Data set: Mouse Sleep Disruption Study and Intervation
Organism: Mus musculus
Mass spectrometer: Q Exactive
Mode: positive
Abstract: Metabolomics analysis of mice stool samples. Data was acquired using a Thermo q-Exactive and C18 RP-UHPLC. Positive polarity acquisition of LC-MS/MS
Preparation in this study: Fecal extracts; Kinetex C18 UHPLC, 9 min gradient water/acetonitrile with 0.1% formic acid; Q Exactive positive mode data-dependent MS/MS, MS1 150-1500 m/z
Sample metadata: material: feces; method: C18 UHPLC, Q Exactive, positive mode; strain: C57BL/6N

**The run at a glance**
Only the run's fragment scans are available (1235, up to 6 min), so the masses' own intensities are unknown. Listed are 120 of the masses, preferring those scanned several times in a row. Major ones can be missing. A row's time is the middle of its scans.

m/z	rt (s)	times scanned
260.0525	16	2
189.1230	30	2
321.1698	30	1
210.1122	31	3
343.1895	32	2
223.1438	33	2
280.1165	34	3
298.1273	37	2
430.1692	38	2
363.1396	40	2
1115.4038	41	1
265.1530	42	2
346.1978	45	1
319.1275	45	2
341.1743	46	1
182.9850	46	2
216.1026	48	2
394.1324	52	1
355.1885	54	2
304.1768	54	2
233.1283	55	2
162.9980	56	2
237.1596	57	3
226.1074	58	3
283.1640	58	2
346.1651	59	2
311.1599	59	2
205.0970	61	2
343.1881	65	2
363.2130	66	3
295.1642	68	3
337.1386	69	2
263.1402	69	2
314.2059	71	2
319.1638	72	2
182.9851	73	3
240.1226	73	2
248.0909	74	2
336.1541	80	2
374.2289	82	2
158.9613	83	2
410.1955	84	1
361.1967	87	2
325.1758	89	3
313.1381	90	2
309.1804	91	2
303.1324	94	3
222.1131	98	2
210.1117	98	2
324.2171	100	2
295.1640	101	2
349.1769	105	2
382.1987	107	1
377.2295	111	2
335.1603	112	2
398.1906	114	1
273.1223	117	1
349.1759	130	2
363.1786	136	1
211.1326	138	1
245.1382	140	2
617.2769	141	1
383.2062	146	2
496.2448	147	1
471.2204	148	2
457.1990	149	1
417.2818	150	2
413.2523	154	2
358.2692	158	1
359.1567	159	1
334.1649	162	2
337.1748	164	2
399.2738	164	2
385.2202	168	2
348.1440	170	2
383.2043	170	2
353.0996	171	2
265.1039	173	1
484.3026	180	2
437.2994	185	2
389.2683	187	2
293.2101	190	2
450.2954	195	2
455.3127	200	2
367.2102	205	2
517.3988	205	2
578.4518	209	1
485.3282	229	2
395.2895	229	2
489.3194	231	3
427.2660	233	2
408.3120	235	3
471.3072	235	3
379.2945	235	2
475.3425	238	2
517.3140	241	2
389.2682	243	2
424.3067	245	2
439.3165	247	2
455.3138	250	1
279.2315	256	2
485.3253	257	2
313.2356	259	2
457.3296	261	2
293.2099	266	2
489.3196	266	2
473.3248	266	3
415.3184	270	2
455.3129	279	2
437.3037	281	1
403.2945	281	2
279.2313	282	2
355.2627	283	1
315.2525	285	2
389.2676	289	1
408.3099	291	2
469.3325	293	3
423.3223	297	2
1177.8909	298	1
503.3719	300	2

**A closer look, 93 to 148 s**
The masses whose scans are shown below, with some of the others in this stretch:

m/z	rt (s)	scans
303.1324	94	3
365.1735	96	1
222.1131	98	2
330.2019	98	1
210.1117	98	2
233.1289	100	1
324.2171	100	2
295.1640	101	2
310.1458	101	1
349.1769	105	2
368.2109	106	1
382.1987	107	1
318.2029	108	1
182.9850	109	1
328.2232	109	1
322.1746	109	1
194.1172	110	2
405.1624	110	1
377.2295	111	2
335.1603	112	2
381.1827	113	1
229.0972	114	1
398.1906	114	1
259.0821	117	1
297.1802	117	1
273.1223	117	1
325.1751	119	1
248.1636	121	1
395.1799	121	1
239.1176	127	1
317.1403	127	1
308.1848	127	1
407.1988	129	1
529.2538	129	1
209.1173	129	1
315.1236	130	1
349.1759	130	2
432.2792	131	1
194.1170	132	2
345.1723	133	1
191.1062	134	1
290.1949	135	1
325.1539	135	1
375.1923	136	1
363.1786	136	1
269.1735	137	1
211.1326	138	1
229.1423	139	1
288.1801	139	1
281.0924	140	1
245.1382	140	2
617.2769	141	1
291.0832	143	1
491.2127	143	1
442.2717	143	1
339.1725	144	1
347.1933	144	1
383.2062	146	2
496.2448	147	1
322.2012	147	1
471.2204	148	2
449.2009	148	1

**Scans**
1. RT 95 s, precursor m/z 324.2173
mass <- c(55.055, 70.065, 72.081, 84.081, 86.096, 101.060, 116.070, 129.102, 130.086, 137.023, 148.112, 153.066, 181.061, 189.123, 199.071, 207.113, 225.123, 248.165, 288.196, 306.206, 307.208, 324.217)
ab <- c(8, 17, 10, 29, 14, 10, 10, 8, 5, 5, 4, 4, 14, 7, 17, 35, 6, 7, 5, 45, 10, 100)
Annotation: Best ion formula, uncertain: C18H30NO4+. This scan alone may not settle the call. Confidence 0.74.
Peak assignments: 324.217 precursor | 306.206 C18H28NO3+ (loss of H2O) | 288.196 C18H26NO2+ (loss of 2 H2O) | 248.165 C15H22NO2+ (loss of C3H8O2) | 148.112 C10H14N+ | 137.023 C7H5O3+ | 130.086 C6H12NO2+ | 116.070 C5H10NO2+ | 101.060 C5H9O2+ | 86.096 C5H12N+ | 84.081 C5H10N+ | 72.081 C4H10N+ | 70.065 C4H8N+ | 55.055 C4H7+

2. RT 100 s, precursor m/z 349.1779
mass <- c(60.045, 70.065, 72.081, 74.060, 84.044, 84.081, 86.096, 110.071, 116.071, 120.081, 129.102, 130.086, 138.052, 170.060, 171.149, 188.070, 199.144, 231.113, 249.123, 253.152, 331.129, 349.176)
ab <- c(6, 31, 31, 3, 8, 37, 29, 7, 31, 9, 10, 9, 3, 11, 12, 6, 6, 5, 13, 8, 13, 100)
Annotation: By mass alone: 120.081 C8H10N+, 116.071 C5H10NO2+, 86.096 C5H12N+, 84.081 C5H10N+, 84.044 C4H6NO+, 74.060 C3H8NO+, 72.081 C4H10N+, 70.065 C4H8N+, 60.045 C2H6NO+. Commonly read as 120.081 (phenylalanine immonium), 86.096 (leucine or isoleucine immonium), 84.081 (lysine or pipecolate immonium), though other structures fit. Formula candidates: C15H29N2O5S+ 0.11.

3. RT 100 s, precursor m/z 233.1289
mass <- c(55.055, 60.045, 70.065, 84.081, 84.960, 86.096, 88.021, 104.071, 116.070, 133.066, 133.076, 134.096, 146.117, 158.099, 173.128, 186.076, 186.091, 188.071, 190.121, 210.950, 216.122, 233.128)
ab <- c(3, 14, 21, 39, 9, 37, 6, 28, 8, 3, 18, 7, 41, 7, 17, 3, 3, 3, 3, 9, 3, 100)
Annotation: C13H17N2O2+; most likely C13H16N2O2 as [M+H]+. No structure assigned. This scan alone may not settle the call. Confidence 0.73.
Peak assignments: 233.128 precursor | 188.071 C11H10NO2+ (loss of C2H7N) | 186.091 C12H12NO+ (loss of CH5NO) | 134.096 C9H12N+ (loss of C4H5NO2) | 133.076 C8H9N2+ | 116.070 C5H10NO2+ | 104.071 C4H10NO2+ | 86.096 C5H12N+ | 84.081 C5H10N+ | 70.065 C4H8N+ | 60.045 C2H6NO+ | 55.055 C4H7+

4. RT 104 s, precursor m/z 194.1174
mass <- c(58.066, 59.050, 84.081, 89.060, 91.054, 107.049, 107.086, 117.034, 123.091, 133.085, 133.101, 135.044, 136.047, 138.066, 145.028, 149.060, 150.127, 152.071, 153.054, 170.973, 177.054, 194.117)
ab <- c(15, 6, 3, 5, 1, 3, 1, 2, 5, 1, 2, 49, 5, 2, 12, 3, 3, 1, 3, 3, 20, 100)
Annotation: Best ion formula, uncertain: C11H16NO2+. Confidence 0.79.
Chance of each structure for C11H16NO2 [M]+: (4-carboxyphenyl)methyl-trimethylazanium, C[N+](C)(C)Cc1ccc(C(=O)O)cc1 0.16 | other 0.84
Peak assignments: 194.117 precursor | 150.127 C10H16N+ (loss of CO2) | 149.060 C9H9O2+ (loss of C2H7N) | 135.044 C8H7O2+ (loss of C3H9N) | 133.101 C10H13+ (loss of CH3NO2) | 107.049 C7H7O+ (loss of C4H9NO) | 84.081 C5H10N+ | 59.050 C3H7O+ | 58.066 C3H8N+

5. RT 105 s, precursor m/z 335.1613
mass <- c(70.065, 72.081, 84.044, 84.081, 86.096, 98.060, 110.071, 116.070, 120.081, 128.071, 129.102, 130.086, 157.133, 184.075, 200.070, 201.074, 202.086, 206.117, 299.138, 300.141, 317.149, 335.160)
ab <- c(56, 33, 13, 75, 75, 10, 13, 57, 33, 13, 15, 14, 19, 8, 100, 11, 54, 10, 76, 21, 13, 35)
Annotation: By mass alone: 120.081 C8H10N+, 116.070 C5H10NO2+, 86.096 C5H12N+, 84.081 C5H10N+, 84.044 C4H6NO+, 72.081 C4H10N+, 70.065 C4H8N+. Commonly read as 120.081 (phenylalanine immonium), 84.081 (lysine or pipecolate immonium), 70.065 (proline immonium), though other structures fit. Formula candidates: C17H23N2O5+ 0.24.

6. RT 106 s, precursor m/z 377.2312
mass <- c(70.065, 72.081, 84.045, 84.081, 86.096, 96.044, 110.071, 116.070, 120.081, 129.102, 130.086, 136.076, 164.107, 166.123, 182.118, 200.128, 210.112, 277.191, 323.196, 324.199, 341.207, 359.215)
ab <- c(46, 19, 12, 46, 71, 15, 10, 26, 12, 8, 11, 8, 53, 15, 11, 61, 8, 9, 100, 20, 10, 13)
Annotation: By mass alone: 166.123 C10H16NO+, 130.086 C6H12NO2+, 120.081 C8H10N+, 116.070 C5H10NO2+, 86.096 C5H12N+, 84.081 C5H10N+, 84.045 C4H6NO+, 72.081 C4H10N+, 70.065 C4H8N+. Commonly read as 86.096 (leucine or isoleucine immonium), 84.081 (lysine or pipecolate immonium), 70.065 (proline immonium), though other structures fit.

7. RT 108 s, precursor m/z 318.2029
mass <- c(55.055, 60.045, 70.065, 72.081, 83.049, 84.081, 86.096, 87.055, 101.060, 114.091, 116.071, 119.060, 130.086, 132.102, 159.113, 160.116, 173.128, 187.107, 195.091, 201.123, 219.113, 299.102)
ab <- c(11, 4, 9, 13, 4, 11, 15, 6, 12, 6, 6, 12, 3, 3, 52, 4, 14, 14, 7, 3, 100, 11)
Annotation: C14H28N3O5+; most likely C14H27N3O5 as [M+H]+. No structure assigned. Confidence 0.98.
Peak assignments: 219.113 C12H15N2O2+ | 187.107 C8H15N2O3+ | 173.128 C8H17N2O2+ | 159.113 C7H15N2O2+ | 119.060 C7H7N2+ | 116.071 C5H10NO2+ | 114.091 C6H12NO+ | 101.060 C5H9O2+ | 87.055 C3H7N2O+ | 86.096 C5H12N+ | 84.081 C5H10N+ | 83.049 C5H7O+ | 72.081 C4H10N+ | 70.065 C4H8N+ | 55.055 C4H7+

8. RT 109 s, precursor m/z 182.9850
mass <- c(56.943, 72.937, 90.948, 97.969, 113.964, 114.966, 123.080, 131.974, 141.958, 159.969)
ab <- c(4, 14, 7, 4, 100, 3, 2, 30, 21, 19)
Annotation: Reads as inorganic or metal-containing ion. Confidence 0.80.

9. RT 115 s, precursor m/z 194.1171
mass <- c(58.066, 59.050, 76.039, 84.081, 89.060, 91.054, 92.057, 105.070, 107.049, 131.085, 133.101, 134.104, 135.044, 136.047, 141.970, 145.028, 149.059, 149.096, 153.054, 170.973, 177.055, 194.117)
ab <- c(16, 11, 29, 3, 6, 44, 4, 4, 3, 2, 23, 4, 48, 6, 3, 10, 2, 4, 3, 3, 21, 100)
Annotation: C11H16NO2+; most likely C11H15NO2 as [M+H]+. No structure assigned. Confidence 0.84.
Peak assignments: 194.117 precursor | 149.096 C10H13O+ (loss of CH3NO) | 149.059 C9H9O2+ (loss of C2H7N) | 135.044 C8H7O2+ (loss of C3H9N) | 133.101 C10H13+ (loss of CH3NO2) | 131.085 C10H11+ (loss of CH5NO2) | 107.049 C7H7O+ (loss of C4H9NO) | 105.070 C8H9+ (loss of C3H7NO2) | 91.054 C7H7+ | 84.081 C5H10N+ | 76.039 C2H6NO2+ | 59.050 C3H7O+ | 58.066 C3H8N+

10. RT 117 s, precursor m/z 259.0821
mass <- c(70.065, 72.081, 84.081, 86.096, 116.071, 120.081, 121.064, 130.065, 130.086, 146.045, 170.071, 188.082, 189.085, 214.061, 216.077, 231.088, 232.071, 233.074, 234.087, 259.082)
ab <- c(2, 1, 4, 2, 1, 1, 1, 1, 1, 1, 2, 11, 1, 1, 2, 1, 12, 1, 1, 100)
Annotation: C12H11N4O3+; most likely C12H10N4O3 as [M+H]+. No structure assigned. Confidence 0.93. Class: Pteridines and derivatives.
Chance of each structure for C12H10N4O3 [M+H]+: 8-methoxy-7-methyl-1H-benzo[g]pteridine-2,4-dione, COc1cc2nc3[nH]c(=O)[nH]c(=O)c3nc2cc1C 0.09 | 11-hydroxylumichrome, Cc1cc2nc3[nH]c(=O)[nH]c(=O)c3nc2cc1CO 0.07 | other 0.84
Peak assignments: 259.082 precursor | 232.071 C11H10N3O3+ (loss of HCN) | 231.088 C11H11N4O2+ (loss of CO) | 216.077 C11H10N3O2+ (loss of HNCO) | 214.061 C11H8N3O2+ (loss of CH3NO) | 188.082 C10H10N3O+ (loss of C2HNO2) | 170.071 C10H8N3+ (loss of C2H3NO3) | 130.065 C9H8N+ | 121.064 C8H9O+

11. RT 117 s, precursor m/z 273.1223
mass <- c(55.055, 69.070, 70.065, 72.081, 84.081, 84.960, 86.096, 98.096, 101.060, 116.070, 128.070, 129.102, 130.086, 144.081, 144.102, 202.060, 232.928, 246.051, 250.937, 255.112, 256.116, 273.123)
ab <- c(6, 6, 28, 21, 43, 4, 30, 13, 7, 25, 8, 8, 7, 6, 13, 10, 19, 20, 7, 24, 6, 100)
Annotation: C15H17N2O3+; most likely C15H16N2O3 as [M+H]+. No structure assigned. Confidence 0.91.
Chance of each structure for C15H16N2O3 [M+H]+: 4-(9H-Pyrido[3,4-b]indol-1-yl)-1,2,4-butanetriol, OCC(O)CC(O)c1nccc2c1[nH]c1ccccc12 0.28 | other 0.72
Peak assignments: 273.123 precursor | 255.112 C15H15N2O2+ (loss of H2O) | 144.081 C10H10N+ | 130.086 C6H12NO2+ | 128.070 C6H10NO2+ | 116.070 C5H10NO2+ | 101.060 C5H9O2+ | 98.096 C6H12N+ | 86.096 C5H12N+ | 84.081 C5H10N+ | 72.081 C4H10N+ | 70.065 C4H8N+ | 69.070 C5H9+ | 55.055 C4H7+

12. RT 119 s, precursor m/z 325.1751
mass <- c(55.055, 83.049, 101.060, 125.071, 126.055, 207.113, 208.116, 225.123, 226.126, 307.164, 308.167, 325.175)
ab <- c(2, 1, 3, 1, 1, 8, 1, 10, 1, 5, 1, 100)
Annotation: Composition C16H25N2O5+; not identified further. This scan alone may not settle the call. Confidence 0.96.
Peak assignments: 325.175 precursor | 307.164 C16H23N2O4+ (loss of H2O) | 225.123 C11H17N2O3+ | 207.113 C11H15N2O2+ | 126.055 C6H8NO2+ | 125.071 C6H9N2O+ | 101.060 C5H9O2+ | 83.049 C5H7O+ | 55.055 C4H7+

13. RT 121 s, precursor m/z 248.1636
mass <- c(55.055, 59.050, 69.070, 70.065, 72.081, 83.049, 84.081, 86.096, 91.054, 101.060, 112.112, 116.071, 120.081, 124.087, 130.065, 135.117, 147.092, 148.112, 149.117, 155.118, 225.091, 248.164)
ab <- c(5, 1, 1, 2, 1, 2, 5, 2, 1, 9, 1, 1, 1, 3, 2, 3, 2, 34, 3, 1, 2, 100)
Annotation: Composition C15H22NO2+; not identified further. Confidence 1.00.
Peak assignments: 248.164 precursor | 148.112 C10H14N+ | 135.117 C10H15+ | 130.065 C9H8N+ | 101.060 C5H9O2+ | 86.096 C5H12N+ | 84.081 C5H10N+ | 83.049 C5H7O+ | 72.081 C4H10N+ | 70.065 C4H8N+ | 55.055 C4H7+

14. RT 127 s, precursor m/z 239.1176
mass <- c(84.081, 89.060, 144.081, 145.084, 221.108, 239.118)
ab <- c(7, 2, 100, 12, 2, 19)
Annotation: Best ion formula, uncertain: C15H15N2O+. Confidence 0.62.
Chance of each structure for C15H14N2O [M+H]+: O=c1ccccn1CCc1c[nH]c2ccccc12 (in silico) 0.11 | 1-[2-(1H-indol-3-yl)ethyl]pyrrole-2-carbaldehyde, O=Cc1cccn1CCc1c[nH]c2ccccc12 0.05 | other 0.84
Peak assignments: 239.118 precursor | 144.081 C10H10N+ (loss of C5H5NO) | 84.081 C5H10N+

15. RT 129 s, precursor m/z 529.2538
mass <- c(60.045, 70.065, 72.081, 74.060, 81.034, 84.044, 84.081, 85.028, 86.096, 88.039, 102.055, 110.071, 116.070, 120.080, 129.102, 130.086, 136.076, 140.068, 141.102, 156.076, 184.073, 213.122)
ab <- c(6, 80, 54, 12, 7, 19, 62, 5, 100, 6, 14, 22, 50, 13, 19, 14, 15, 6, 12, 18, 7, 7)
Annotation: By mass alone: 156.076 C6H10N3O2+, 120.080 C8H10N+, 116.070 C5H10NO2+, 102.055 C4H8NO2+, 88.039 C3H6NO2+, 86.096 C5H12N+, 85.028 C4H5O2+, 84.081 C5H10N+, 84.044 C4H6NO+, 81.034 C5H5O+, 74.060 C3H8NO+, 72.081 C4H10N+, 70.065 C4H8N+, 60.045 C2H6NO+. Commonly read as 84.081 (lysine or pipecolate immonium), 84.044 (glutamate or glutamine fragment), 70.065 (proline immonium), though other structures fit.

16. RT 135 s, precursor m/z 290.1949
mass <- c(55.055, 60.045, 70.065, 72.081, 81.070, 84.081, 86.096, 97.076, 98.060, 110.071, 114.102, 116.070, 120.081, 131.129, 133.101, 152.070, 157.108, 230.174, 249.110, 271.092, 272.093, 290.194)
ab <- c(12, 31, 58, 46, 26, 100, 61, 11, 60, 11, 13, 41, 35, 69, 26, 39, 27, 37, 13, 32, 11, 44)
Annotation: Best ion formula, uncertain: C14H28NO5+. Confidence 0.70.
Peak assignments: 290.194 precursor | 230.174 C12H24NO3+ (loss of C2H4O2) | 152.070 C8H10NO2+ | 133.101 C10H13+ | 120.081 C8H10N+ | 116.070 C5H10NO2+ | 98.060 C5H8NO+ | 86.096 C5H12N+ | 84.081 C5H10N+ | 81.070 C6H9+ | 72.081 C4H10N+ | 70.065 C4H8N+ | 60.045 C2H6NO+ | 55.055 C4H7+

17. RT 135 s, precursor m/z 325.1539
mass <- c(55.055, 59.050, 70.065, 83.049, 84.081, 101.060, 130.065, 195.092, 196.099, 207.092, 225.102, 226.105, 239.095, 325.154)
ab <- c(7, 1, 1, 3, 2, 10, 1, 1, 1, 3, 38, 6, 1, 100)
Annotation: Formula only (level 4): C19H20N2O3, [M+H]+.
Peak assignments: 325.154 precursor | 225.102 C14H13N2O+ | 207.092 C14H11N2+ | 101.060 C5H9O2+ | 83.049 C5H7O+ | 55.055 C4H7+

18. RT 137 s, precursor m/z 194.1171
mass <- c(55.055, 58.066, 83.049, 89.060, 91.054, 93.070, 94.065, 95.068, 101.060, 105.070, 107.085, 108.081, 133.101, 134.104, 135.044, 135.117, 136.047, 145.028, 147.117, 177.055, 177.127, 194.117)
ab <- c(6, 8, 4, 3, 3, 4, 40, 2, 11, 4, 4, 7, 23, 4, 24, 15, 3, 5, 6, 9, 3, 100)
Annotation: Best ion formula, uncertain: C11H16NO2+. Confidence 0.63.
Peak assignments: 194.117 precursor | 135.117 C10H15+ (loss of CHNO2) | 135.044 C8H7O2+ (loss of C3H9N) | 133.101 C10H13+ (loss of CH3NO2) | 108.081 C7H10N+ (loss of C4H6O2) | 107.085 C8H11+ (loss of C3H5NO2) | 105.070 C8H9+ (loss of C3H7NO2) | 101.060 C5H9O2+ (loss of C6H7N) | 94.065 C6H8N+ | 93.070 C7H9+ | 91.054 C7H7+ | 83.049 C5H7O+ | 58.066 C3H8N+ | 55.055 C4H7+

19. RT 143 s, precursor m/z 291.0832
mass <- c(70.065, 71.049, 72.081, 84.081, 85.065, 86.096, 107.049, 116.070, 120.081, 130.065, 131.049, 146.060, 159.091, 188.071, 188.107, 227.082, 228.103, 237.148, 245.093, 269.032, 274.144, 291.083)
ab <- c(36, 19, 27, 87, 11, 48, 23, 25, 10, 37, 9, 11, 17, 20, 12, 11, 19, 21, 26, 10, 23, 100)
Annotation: By mass alone: 159.091 C10H11N2+, 130.065 C9H8N+, 120.081 C8H10N+, 116.070 C5H10NO2+, 86.096 C5H12N+, 84.081 C5H10N+, 72.081 C4H10N+, 71.049 C4H7O+, 70.065 C4H8N+. Commonly read as 159.091 (tryptophan immonium), 130.065 (indole methylene), 84.081 (lysine or pipecolate immonium), though other structures fit.

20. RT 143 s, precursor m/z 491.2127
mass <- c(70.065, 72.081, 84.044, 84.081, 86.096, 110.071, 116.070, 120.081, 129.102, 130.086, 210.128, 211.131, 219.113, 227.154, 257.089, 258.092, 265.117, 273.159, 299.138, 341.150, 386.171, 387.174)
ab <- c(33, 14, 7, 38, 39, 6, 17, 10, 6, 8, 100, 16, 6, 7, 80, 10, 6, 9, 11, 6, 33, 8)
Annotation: By mass alone: 120.081 C8H10N+, 116.070 C5H10NO2+, 86.096 C5H12N+, 84.081 C5H10N+, 84.044 C4H6NO+, 72.081 C4H10N+, 70.065 C4H8N+. Commonly read as 86.096 (leucine or isoleucine immonium), 84.081 (lysine or pipecolate immonium), 70.065 (proline immonium), though other structures fit.

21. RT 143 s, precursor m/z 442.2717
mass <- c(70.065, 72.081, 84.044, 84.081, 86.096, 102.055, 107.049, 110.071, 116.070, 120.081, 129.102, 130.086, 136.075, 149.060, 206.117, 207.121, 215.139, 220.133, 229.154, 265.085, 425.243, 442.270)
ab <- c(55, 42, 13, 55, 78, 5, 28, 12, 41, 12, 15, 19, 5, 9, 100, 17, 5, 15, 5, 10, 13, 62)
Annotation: C25H36N3O4+; most likely C25H35N3O4 as [M+H]+. No structure assigned. Confidence 0.81.
Chance of each structure for C25H35N3O4 [M+H]+: NCCCCN(CCCNC(=O)CCc1ccc(O)cc1)C(=O)CCc1ccc(O)cc1 (in silico) 0.09 | O=C(CCc1ccc(O)cc1)NCCCCNCCCNC(=O)CCc1ccc(O)cc1 (in silico) 0.05 | other 0.86
Peak assignments: 442.270 precursor | 425.243 C25H33N2O4+ (loss of NH3) | 229.154 C11H21N2O3+ | 220.133 C13H18NO2+ | 215.139 C10H19N2O3+ | 206.117 C12H16NO2+ | 149.060 C9H9O2+ | 136.075 C8H10NO+ | 130.086 C6H12NO2+ | 129.102 C6H13N2O+ | 120.081 C8H10N+ | 116.070 C5H10NO2+ | 110.071 C5H8N3+ | 107.049 C7H7O+ | 102.055 C4H8NO2+ | 86.096 C5H12N+ | 84.081 C5H10N+ | 84.044 C4H6NO+ | 72.081 C4H10N+ | 70.065 C4H8N+

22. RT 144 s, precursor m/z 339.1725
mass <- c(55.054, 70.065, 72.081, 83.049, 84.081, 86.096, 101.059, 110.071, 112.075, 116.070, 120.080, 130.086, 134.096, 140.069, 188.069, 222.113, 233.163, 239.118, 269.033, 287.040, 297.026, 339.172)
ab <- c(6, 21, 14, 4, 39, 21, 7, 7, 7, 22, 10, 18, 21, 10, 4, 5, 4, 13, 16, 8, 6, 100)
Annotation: By mass alone: 134.096 C9H12N+, 130.086 C6H12NO2+, 120.080 C8H10N+, 116.070 C5H10NO2+, 110.071 C5H8N3+, 86.096 C5H12N+, 84.081 C5H10N+, 72.081 C4H10N+, 70.065 C4H8N+, 55.054 C4H7+. Commonly read as 120.080 (phenylalanine immonium), 110.071 (histidine immonium), 86.096 (leucine or isoleucine immonium), though other structures fit. Formula candidates: C17H27N2O3S+ 0.18.

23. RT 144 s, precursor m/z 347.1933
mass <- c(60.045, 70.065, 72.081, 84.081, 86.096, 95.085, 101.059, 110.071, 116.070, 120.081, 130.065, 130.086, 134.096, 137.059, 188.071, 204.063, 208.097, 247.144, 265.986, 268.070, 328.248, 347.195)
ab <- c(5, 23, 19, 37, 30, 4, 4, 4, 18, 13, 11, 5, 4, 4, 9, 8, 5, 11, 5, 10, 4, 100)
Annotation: By mass alone: 134.096 C9H12N+, 130.065 C9H8N+, 120.081 C8H10N+, 116.070 C5H10NO2+, 95.085 C7H11+, 86.096 C5H12N+, 84.081 C5H10N+, 72.081 C4H10N+, 70.065 C4H8N+, 60.045 C2H6NO+. Commonly read as 130.065 (indole methylene), 120.081 (phenylalanine immonium), 84.081 (lysine or pipecolate immonium), though other structures fit.

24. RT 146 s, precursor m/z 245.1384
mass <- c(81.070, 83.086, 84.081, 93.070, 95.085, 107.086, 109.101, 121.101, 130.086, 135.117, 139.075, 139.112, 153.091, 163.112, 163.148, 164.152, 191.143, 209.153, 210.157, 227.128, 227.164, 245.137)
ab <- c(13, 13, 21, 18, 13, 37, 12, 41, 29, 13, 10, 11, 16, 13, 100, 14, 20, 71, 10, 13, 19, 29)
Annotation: Neutral losses: H2O to 227.128, C6H10O5 to 83.086. By mass alone: 135.117 C10H15+, 121.101 C9H13+, 109.101 C8H13+, 107.086 C8H11+, 95.085 C7H11+, 93.070 C7H9+, 84.081 C5H10N+, 83.086 C6H11+, 81.070 C6H9+. Commonly read as 84.081 (lysine or pipecolate immonium), though other structures fit.

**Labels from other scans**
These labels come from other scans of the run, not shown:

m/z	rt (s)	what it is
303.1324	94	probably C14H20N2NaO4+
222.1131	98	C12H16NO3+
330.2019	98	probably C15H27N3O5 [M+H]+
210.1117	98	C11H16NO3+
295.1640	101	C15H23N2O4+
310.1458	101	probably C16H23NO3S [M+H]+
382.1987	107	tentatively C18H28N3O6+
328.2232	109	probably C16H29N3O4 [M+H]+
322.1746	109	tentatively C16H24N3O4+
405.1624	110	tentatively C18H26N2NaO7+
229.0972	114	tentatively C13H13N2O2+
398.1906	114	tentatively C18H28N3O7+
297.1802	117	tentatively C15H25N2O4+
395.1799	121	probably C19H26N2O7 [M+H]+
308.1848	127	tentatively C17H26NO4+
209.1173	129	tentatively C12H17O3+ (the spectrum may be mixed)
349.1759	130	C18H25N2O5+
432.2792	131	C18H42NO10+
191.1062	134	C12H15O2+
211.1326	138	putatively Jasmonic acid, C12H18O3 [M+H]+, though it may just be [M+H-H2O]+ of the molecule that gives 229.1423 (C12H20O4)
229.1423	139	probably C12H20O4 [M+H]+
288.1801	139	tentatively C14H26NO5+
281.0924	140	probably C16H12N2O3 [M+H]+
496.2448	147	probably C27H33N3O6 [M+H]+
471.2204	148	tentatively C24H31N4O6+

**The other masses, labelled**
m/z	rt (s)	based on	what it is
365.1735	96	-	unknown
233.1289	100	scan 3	probably C13H16N2O2 [M+H]+
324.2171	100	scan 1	tentatively C18H30NO4+
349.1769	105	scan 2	unknown
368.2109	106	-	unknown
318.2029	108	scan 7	probably C14H27N3O5 [M+H]+
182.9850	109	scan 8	probably an inorganic or metal-containing ion
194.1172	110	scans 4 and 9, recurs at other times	probably C11H15NO2 [M+H]+ (perhaps background, or a peak's tail)
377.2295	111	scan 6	unknown
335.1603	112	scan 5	unknown
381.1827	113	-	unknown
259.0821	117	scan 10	probably C12H10N4O3 [M+H]+
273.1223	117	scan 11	probably C15H16N2O3 [M+H]+
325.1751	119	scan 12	probably C16H25N2O5+
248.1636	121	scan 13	C15H22NO2+
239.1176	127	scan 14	tentatively C15H15N2O+
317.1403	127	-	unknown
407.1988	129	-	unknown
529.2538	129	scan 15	unknown
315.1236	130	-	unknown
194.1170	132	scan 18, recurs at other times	tentatively C11H16NO2+ (perhaps background, or a peak's tail)
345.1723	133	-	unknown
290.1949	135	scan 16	tentatively C14H28NO5+
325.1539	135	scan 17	probably C19H20N2O3 [M+H]+
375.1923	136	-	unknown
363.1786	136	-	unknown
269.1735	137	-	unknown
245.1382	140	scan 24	unknown
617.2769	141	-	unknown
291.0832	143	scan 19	unknown
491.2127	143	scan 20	unknown
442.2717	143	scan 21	probably C25H35N3O4 [M+H]+
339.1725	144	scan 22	unknown
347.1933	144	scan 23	unknown
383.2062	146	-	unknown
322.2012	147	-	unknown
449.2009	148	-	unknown